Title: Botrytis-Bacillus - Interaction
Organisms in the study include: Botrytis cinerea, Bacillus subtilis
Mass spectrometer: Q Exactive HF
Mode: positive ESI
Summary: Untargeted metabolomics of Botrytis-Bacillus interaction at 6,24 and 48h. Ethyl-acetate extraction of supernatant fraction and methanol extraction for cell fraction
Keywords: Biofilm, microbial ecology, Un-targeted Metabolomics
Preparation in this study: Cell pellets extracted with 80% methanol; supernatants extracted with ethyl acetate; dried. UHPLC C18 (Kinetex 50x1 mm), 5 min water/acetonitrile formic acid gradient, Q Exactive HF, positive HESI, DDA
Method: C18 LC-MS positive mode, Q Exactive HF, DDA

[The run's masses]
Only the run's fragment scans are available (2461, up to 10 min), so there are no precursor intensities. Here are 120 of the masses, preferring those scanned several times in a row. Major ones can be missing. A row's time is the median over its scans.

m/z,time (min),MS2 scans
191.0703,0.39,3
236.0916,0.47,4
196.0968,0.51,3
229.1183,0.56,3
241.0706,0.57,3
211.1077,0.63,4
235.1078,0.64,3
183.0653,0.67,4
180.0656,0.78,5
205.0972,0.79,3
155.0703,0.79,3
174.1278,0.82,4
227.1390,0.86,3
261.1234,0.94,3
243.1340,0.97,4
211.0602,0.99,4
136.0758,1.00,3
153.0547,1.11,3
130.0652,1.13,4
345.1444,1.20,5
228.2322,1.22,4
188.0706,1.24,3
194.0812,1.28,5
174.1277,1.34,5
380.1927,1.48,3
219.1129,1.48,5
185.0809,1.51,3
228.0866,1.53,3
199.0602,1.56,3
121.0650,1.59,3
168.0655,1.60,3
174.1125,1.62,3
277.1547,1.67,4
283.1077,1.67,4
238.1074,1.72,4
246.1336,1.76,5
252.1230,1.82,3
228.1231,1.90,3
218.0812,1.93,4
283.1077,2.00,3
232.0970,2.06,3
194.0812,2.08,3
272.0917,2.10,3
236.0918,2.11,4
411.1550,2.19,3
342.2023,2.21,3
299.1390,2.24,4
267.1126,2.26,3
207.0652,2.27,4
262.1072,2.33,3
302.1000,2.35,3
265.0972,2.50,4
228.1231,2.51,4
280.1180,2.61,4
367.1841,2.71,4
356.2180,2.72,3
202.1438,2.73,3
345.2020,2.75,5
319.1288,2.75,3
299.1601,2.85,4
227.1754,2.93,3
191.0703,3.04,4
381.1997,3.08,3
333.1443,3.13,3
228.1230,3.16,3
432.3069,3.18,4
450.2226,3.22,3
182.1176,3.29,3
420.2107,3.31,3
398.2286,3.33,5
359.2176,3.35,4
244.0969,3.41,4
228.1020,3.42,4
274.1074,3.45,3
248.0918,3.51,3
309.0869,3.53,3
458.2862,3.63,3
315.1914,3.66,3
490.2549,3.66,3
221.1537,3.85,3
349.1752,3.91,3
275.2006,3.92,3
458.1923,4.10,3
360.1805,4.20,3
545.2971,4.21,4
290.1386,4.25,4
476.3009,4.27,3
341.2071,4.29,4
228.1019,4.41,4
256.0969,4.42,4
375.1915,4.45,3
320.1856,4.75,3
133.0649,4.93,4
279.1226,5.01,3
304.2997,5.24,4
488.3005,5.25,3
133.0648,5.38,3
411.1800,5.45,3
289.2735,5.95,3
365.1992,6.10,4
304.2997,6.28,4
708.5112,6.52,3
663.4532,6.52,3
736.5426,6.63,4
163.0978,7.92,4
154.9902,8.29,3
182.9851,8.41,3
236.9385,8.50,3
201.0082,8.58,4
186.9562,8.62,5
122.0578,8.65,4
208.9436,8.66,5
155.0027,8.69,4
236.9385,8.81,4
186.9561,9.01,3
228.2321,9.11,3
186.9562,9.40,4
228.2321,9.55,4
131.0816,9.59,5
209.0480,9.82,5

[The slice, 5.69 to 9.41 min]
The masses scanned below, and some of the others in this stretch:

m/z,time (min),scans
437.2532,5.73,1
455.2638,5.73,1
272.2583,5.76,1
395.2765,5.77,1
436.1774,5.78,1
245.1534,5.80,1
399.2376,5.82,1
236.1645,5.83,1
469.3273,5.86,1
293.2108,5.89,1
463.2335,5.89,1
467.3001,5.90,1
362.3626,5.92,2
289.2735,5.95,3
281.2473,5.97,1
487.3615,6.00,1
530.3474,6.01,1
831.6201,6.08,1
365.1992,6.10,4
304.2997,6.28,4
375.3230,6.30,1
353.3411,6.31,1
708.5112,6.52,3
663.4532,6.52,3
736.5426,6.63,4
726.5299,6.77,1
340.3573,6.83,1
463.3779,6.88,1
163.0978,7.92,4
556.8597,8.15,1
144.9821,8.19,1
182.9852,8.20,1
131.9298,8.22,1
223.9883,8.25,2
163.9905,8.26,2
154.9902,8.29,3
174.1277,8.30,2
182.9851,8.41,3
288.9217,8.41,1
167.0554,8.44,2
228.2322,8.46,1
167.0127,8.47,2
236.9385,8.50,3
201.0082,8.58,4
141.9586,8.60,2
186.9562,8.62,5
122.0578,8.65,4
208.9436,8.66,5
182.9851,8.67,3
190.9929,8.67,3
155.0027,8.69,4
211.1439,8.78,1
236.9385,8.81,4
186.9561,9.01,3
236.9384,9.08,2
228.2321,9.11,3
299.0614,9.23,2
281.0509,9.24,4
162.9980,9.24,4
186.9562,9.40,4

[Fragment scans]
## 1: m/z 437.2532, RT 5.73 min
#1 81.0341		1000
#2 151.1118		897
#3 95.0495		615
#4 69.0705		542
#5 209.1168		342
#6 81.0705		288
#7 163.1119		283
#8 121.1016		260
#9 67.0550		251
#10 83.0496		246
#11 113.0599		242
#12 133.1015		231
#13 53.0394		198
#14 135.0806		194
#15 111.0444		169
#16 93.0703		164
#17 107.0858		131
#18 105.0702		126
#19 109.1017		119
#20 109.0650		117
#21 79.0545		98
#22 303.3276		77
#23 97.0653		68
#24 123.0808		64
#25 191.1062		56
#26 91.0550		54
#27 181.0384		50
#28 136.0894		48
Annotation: Likely formula C24H36O7 ([M+H]+, ion C24H37O7+).
Peak formulas, by exact mass: 209.1168 C12H17O3+ | 191.1062 C12H15O2+ | 163.1119 C11H15O+ | 151.1118 C10H15O+ | 135.0806 C9H11O+ | 133.1015 C10H13+ | 123.0808 C8H11O+ | 121.1016 C9H13+ | 113.0599 C6H9O2+ | 111.0444 C6H7O2+ | 109.1017 C8H13+ | 109.0650 C7H9O+ | 107.0858 C8H11+ | 105.0702 C8H9+ | 97.0653 C6H9O+ | 95.0495 C6H7O+ | 93.0703 C7H9+ | 91.0550 C7H7+ | 83.0496 C5H7O+ | 81.0705 C6H9+ | 81.0341 C5H5O+ | 79.0545 C6H7+ | 69.0705 C5H9+ | 67.0550 C5H7+ | 53.0394 C4H5+
Ranked candidates: CCCCCC=CC=CC(=O)OC1C(C)OC2(C)C(OC(C)=O)C(C)C(=O)OC2C1C as [M+H]+ (in silico) 11% | Botcinin b, CCCCCCC(O)C=CC(=O)OC1C(C)OC2(C)C(OC(C)=O)C(C)C(=O)OC2C1C as [M+H-H2O]+ 5% | none of these 84%

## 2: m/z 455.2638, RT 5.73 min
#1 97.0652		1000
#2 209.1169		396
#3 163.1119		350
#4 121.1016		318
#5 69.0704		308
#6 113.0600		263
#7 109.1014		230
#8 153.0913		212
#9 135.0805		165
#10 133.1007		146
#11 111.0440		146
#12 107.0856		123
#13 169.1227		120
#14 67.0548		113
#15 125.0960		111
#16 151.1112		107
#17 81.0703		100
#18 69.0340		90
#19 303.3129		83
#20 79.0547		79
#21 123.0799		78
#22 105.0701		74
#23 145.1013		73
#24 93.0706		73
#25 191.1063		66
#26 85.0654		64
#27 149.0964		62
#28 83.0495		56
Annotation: Likely formula C24H38O8 ([M+H]+, ion C24H39O8+).
Peak formulas, by exact mass: 209.1169 C12H17O3+ | 191.1063 C12H15O2+ | 169.1227 C10H17O2+ | 163.1119 C11H15O+ | 153.0913 C9H13O2+ | 151.1112 C10H15O+ | 149.0964 C10H13O+ | 145.1013 C11H13+ | 135.0805 C9H11O+ | 133.1007 C10H13+ | 125.0960 C8H13O+ | 123.0799 C8H11O+ | 121.1016 C9H13+ | 113.0600 C6H9O2+ | 111.0440 C6H7O2+ | 109.1014 C8H13+ | 107.0856 C8H11+ | 105.0701 C8H9+ | 97.0652 C6H9O+ | 93.0706 C7H9+ | 85.0654 C5H9O+ | 83.0495 C5H7O+ | 81.0703 C6H9+ | 79.0547 C6H7+ | 69.0704 C5H9+ | 69.0340 C4H5O+ | 67.0548 C5H7+
Ranked candidates: Botcinin b, CCCCCCC(O)C=CC(=O)OC1C(C)OC2(C)C(OC(C)=O)C(C)C(=O)OC2C1C as [M+H]+ 7% | CCCCCCC(O)C=CC(=O)OC1C(C)C(O)C2(C)OC1(C)C1(C)OC(=O)C(C)C2O1 as [M+H]+ 6% | 3-O-acetylhomobotcinolide, CCCCCCC(O)C=CC(=O)OC1C(C)OC(=O)C(C)C(OC(C)=O)C(C)(O)C(O)C1C as [M+H-H2O]+ 4% | none of these 83%

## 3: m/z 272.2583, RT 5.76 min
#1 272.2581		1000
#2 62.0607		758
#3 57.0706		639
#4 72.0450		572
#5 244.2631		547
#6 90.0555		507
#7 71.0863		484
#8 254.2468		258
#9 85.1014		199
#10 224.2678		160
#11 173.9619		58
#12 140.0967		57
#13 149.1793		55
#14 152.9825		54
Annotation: N-acylethanolamine; NAE 14:0; C16H33NO2; [M+H]+.
Peak formulas, by exact mass: 272.2581 precursor | 244.2631 C15H34NO+ (CO lost) | 90.0555 C3H8NO2+ | 85.1014 C6H13+ | 72.0450 C3H6NO+ | 71.0863 C5H11+ | 62.0607 C2H8NO+ | 57.0706 C4H9+

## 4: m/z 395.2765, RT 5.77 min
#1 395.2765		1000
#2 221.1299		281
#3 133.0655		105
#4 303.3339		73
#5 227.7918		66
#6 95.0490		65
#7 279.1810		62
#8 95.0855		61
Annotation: Fragments with one fitting formula: 95.0855 C7H11+, 95.0490 C6H7O+.

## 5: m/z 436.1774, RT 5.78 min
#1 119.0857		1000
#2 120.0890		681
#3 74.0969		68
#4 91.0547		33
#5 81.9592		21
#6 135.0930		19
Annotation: Fragments with one fitting formula: 119.0857 C9H11+, 74.0969 C4H12N+.

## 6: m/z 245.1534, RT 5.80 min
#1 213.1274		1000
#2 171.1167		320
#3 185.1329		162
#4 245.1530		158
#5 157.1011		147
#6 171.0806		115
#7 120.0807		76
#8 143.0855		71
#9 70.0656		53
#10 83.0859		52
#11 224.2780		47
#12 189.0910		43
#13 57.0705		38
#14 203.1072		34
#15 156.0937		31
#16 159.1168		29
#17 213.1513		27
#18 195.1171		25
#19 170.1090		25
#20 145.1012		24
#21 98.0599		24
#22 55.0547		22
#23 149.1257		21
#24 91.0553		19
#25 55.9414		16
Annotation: Ion formula C16H21O2+; adduct and structure open.
Peak formulas, by exact mass: 245.1530 precursor | 213.1274 C15H17O+ (CH4O lost) | 189.0910 C12H13O2+ (C4H8 lost) | 185.1329 C14H17+ (C2H4O2 lost) | 171.1167 C13H15+ (C3H6O2 lost) | 171.0806 C12H11O+ (C4H10O lost) | 157.1011 C12H13+ (C4H8O2 lost) | 143.0855 C11H11+ | 83.0859 C6H11+

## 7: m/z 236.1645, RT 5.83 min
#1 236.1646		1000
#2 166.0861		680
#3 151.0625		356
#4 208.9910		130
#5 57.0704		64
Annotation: Likely formula C14H21NO2 ([M+H]+, ion C14H22NO2+). Likely class: Benzene and substituted derivatives.
Peak formulas, by exact mass: 236.1646 precursor | 166.0861 C9H12NO2+ (C5H10 lost) | 151.0625 C8H9NO2+• | 57.0704 C4H9+
Ranked candidates for C14H21NO2 [M+H]+: Padimate A, CCCCCOC(=O)c1ccc(N(C)C)cc1 63% | 2-methylbutyl 4-(dimethylamino)benzoate, CCC(C)COC(=O)c1ccc(N(C)C)cc1 4% | none of these 33%

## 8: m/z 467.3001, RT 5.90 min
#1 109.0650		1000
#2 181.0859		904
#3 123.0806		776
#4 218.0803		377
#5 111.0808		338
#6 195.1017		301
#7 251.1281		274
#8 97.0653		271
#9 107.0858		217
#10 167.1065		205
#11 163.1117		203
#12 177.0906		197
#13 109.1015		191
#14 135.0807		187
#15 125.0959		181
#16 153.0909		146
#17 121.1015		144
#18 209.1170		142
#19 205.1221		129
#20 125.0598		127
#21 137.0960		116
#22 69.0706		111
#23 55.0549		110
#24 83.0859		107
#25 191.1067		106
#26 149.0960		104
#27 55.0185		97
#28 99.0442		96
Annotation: Likely formula C26H42O7 ([M+H]+, ion C26H43O7+).
Peak formulas, by exact mass: 251.1281 C14H19O4+ | 209.1170 C12H17O3+ | 205.1221 C13H17O2+ | 195.1017 C11H15O3+ | 191.1067 C12H15O2+ | 181.0859 C10H13O3+ | 177.0906 C11H13O2+ | 167.1065 C10H15O2+ | 163.1117 C11H15O+ | 153.0909 C9H13O2+ | 149.0960 C10H13O+ | 137.0960 C9H13O+ | 135.0807 C9H11O+ | 125.0959 C8H13O+ | 125.0598 C7H9O2+ | 123.0806 C8H11O+ | 121.1015 C9H13+ | 111.0808 C7H11O+ | 109.1015 C8H13+ | 109.0650 C7H9O+ | 107.0858 C8H11+ | 99.0442 C5H7O2+ | 97.0653 C6H9O+ | 83.0859 C6H11+ | 69.0706 C5H9+ | 55.0549 C4H7+ | 55.0185 C3H3O+

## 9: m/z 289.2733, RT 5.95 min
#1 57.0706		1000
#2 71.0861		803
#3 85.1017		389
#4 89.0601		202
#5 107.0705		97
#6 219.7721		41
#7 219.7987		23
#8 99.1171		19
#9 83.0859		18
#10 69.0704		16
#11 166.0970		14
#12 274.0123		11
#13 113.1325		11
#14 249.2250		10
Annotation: Likely formula C17H36O3 ([M+H]+, ion C17H37O3+). Likely class: Organooxygen compounds.
Peak formulas, by exact mass: 107.0705 C4H11O3+ | 85.1017 C6H13+ | 71.0861 C5H11+ | 57.0706 C4H9+
Ranked candidates for C17H36O3 [M+H]+: 2-(2-tridecoxyethoxy)ethanol, CCCCCCCCCCCCCOCCOCCO 27% | none of these 73%

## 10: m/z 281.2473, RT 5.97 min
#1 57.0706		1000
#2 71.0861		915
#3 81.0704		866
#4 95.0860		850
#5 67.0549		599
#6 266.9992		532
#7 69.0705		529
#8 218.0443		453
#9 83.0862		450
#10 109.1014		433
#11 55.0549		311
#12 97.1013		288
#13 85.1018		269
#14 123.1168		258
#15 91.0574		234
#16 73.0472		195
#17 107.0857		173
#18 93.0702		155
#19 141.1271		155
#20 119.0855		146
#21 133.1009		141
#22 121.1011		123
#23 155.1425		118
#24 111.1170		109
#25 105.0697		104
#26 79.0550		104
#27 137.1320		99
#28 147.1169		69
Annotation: Ion formula C18H33O2+; adduct and structure open. Likely class: Fatty Acyls.
Peak formulas, by exact mass: 155.1425 C10H19O+ | 147.1169 C11H15+ | 141.1271 C9H17O+ | 137.1320 C10H17+ | 133.1009 C10H13+ | 123.1168 C9H15+ | 121.1011 C9H13+ | 119.0855 C9H11+ | 111.1170 C8H15+ | 109.1014 C8H13+ | 107.0857 C8H11+ | 105.0697 C8H9+ | 97.1013 C7H13+ | 95.0860 C7H11+ | 93.0702 C7H9+ | 85.1018 C6H13+ | 83.0862 C6H11+ | 81.0704 C6H9+ | 79.0550 C6H7+ | 71.0861 C5H11+ | 69.0705 C5H9+ | 67.0549 C5H7+ | 57.0706 C4H9+ | 55.0549 C4H7+

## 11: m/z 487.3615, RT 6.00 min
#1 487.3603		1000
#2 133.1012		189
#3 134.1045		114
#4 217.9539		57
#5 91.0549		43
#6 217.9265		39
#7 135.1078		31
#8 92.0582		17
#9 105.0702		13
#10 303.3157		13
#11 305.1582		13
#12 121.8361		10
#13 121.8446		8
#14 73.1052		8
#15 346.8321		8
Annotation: Best ion formula, uncertain: C25H52NaO7+. This ion alone may not settle the call.

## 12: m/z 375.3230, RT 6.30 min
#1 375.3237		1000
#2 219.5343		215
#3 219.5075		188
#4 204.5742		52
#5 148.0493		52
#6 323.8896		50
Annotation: Ion formula C23H44NaO2+; adduct and structure open. This ion alone may not settle the call.

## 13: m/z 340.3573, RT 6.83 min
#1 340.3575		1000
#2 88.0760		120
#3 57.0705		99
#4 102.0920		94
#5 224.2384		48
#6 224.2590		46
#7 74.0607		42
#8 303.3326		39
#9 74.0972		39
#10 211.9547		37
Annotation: Likely formula C22H45NO ([M+H]+, ion C22H46NO+).
Peak formulas, by exact mass: 340.3575 precursor | 224.2384 C15H30N+ | 102.0920 C5H12NO+ | 88.0760 C4H10NO+ | 74.0972 C4H12N+ | 74.0607 C3H8NO+ | 57.0705 C4H9+
Ranked candidates for C22H45NO [M+H]+: Docosanamide, CCCCCCCCCCCCCCCCCCCCCC(N)=O 10% | 4-octadecylmorpholine, CCCCCCCCCCCCCCCCCCN1CCOCC1 7% | none of these 83%

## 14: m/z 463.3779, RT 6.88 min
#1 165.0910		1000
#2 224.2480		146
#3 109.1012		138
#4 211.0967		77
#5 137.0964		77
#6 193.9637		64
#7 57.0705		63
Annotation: Best ion formula, uncertain: C29H51O4+.
Peak formulas, by exact mass: 211.0967 C11H15O4+ | 165.0910 C10H13O2+ | 137.0964 C9H13O+ | 109.1012 C8H13+ | 57.0705 C4H9+

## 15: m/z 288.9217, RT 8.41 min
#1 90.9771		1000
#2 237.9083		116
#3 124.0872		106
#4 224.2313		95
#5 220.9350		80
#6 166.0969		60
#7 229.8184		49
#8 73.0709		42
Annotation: Likely inorganic or metal-containing ion.

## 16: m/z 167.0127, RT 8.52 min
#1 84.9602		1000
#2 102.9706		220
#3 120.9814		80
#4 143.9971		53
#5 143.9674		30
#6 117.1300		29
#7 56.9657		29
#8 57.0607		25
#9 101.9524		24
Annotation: Probably not a sample metabolite as such: calcium adduct ion, CaC5H7N2O2+.

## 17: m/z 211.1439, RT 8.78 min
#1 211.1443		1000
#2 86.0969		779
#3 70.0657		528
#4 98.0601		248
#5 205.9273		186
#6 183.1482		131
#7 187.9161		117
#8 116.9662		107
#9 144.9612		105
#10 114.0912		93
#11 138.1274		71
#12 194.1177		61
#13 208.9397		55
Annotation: [M+H]+ of Cyclo(proline-leucine) (C11H18N2O2); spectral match. CC(C)CC1N=C(O)C2CCCN2C1=O A positional isomer or stereoisomer could give the same spectrum. Compound class: Organic acids and derivatives > Carboxylic acids and derivatives.
Peak formulas, by exact mass: 211.1443 precursor | 194.1177 C11H16NO2+ (NH3 lost) | 138.1274 C9H16N+ (C2H3NO2 lost) | 114.0912 C6H12NO+ (C5H7NO lost) | 98.0601 C5H8NO+ | 86.0969 C5H12N+ | 70.0657 C4H8N+

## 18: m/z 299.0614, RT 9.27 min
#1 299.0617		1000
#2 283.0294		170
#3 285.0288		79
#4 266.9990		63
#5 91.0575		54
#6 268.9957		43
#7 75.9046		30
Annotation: Likely metal adduct ion.

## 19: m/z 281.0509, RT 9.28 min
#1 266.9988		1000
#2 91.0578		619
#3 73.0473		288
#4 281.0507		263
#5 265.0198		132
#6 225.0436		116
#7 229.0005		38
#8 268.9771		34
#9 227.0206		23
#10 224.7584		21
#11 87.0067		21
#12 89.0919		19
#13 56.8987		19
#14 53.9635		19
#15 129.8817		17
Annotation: Likely siloxane background ion.

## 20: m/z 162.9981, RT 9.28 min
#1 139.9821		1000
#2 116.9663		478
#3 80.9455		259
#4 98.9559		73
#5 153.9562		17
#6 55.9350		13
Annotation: Likely inorganic or metal-containing ion.

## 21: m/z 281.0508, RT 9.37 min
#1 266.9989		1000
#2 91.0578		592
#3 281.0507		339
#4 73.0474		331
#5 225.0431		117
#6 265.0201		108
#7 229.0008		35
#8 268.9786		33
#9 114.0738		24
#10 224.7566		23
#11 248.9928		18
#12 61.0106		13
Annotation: Likely siloxane background ion.

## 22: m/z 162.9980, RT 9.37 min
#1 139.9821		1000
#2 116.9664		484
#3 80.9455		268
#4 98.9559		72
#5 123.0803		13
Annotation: Likely inorganic or metal-containing ion.

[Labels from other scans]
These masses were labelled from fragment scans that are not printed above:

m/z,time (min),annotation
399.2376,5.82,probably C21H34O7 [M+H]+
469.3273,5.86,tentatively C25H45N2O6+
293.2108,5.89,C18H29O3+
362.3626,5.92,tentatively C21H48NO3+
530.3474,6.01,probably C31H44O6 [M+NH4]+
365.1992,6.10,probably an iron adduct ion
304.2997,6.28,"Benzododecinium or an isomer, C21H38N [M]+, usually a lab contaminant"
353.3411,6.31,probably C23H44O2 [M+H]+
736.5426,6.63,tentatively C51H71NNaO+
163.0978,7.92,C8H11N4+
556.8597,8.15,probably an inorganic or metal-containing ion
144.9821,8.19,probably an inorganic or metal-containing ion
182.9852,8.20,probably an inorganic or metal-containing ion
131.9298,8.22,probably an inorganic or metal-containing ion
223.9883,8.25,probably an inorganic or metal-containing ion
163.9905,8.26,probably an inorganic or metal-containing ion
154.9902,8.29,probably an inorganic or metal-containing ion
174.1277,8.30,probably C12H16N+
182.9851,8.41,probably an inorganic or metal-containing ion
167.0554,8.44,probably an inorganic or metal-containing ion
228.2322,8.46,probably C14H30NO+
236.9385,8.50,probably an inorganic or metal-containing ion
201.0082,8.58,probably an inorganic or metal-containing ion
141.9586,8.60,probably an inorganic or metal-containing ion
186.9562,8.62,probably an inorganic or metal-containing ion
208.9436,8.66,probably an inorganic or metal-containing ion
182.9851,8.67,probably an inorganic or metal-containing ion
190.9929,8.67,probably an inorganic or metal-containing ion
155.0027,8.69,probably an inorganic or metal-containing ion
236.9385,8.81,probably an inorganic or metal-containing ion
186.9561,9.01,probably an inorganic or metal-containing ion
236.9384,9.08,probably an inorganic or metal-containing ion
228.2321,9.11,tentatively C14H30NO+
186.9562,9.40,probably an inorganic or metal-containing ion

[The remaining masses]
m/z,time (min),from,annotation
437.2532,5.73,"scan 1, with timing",probably [M+H-H2O]+ of the molecule that gives 455.2638 (C24H38O8)
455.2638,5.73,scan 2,probably C24H38O8 [M+H]+
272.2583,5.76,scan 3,"NAE 14:0, C16H33NO2 [M+H]+"
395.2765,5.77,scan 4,unknown
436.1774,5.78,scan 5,unknown
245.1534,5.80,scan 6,C16H21O2+
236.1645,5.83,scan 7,probably C14H21NO2 [M+H]+
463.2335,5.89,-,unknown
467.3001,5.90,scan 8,probably C26H42O7 [M+H]+
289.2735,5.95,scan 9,probably C17H36O3 [M+H]+
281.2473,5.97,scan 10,C18H33O2+
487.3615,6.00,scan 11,tentatively C25H52NaO7+
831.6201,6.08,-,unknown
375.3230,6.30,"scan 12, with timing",probably [M+Na]+ of the molecule that gives 353.3411 (C23H44O2)
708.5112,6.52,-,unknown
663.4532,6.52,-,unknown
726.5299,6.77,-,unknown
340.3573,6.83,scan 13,probably C22H45NO [M+H]+
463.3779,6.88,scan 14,tentatively C29H51O4+
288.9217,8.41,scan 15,probably an inorganic or metal-containing ion
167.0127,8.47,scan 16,probably a calcium adduct ion
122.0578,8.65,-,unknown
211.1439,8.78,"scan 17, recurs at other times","putatively Cyclo(proline-leucine) or an isomer, C11H18N2O2 [M+H]+ (perhaps background, or a peak's tail)"
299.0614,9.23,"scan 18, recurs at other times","probably a metal adduct ion (perhaps background, or a peak's tail)"
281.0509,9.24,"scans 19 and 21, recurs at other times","probably a siloxane background ion (perhaps background, or a peak's tail)"
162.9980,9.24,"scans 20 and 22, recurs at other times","probably an inorganic or metal-containing ion (perhaps background, or a peak's tail)"

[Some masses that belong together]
- At 5.73 min, 2 masses probably come from one molecule, C24H38O8: 455.2638 [M+H]+ and 437.2532 [M+H-H2O]+.
- At 6.31 min, 2 masses probably come from one molecule, C23H44O2: 353.3411 [M+H]+ and 375.3230 [M+Na]+.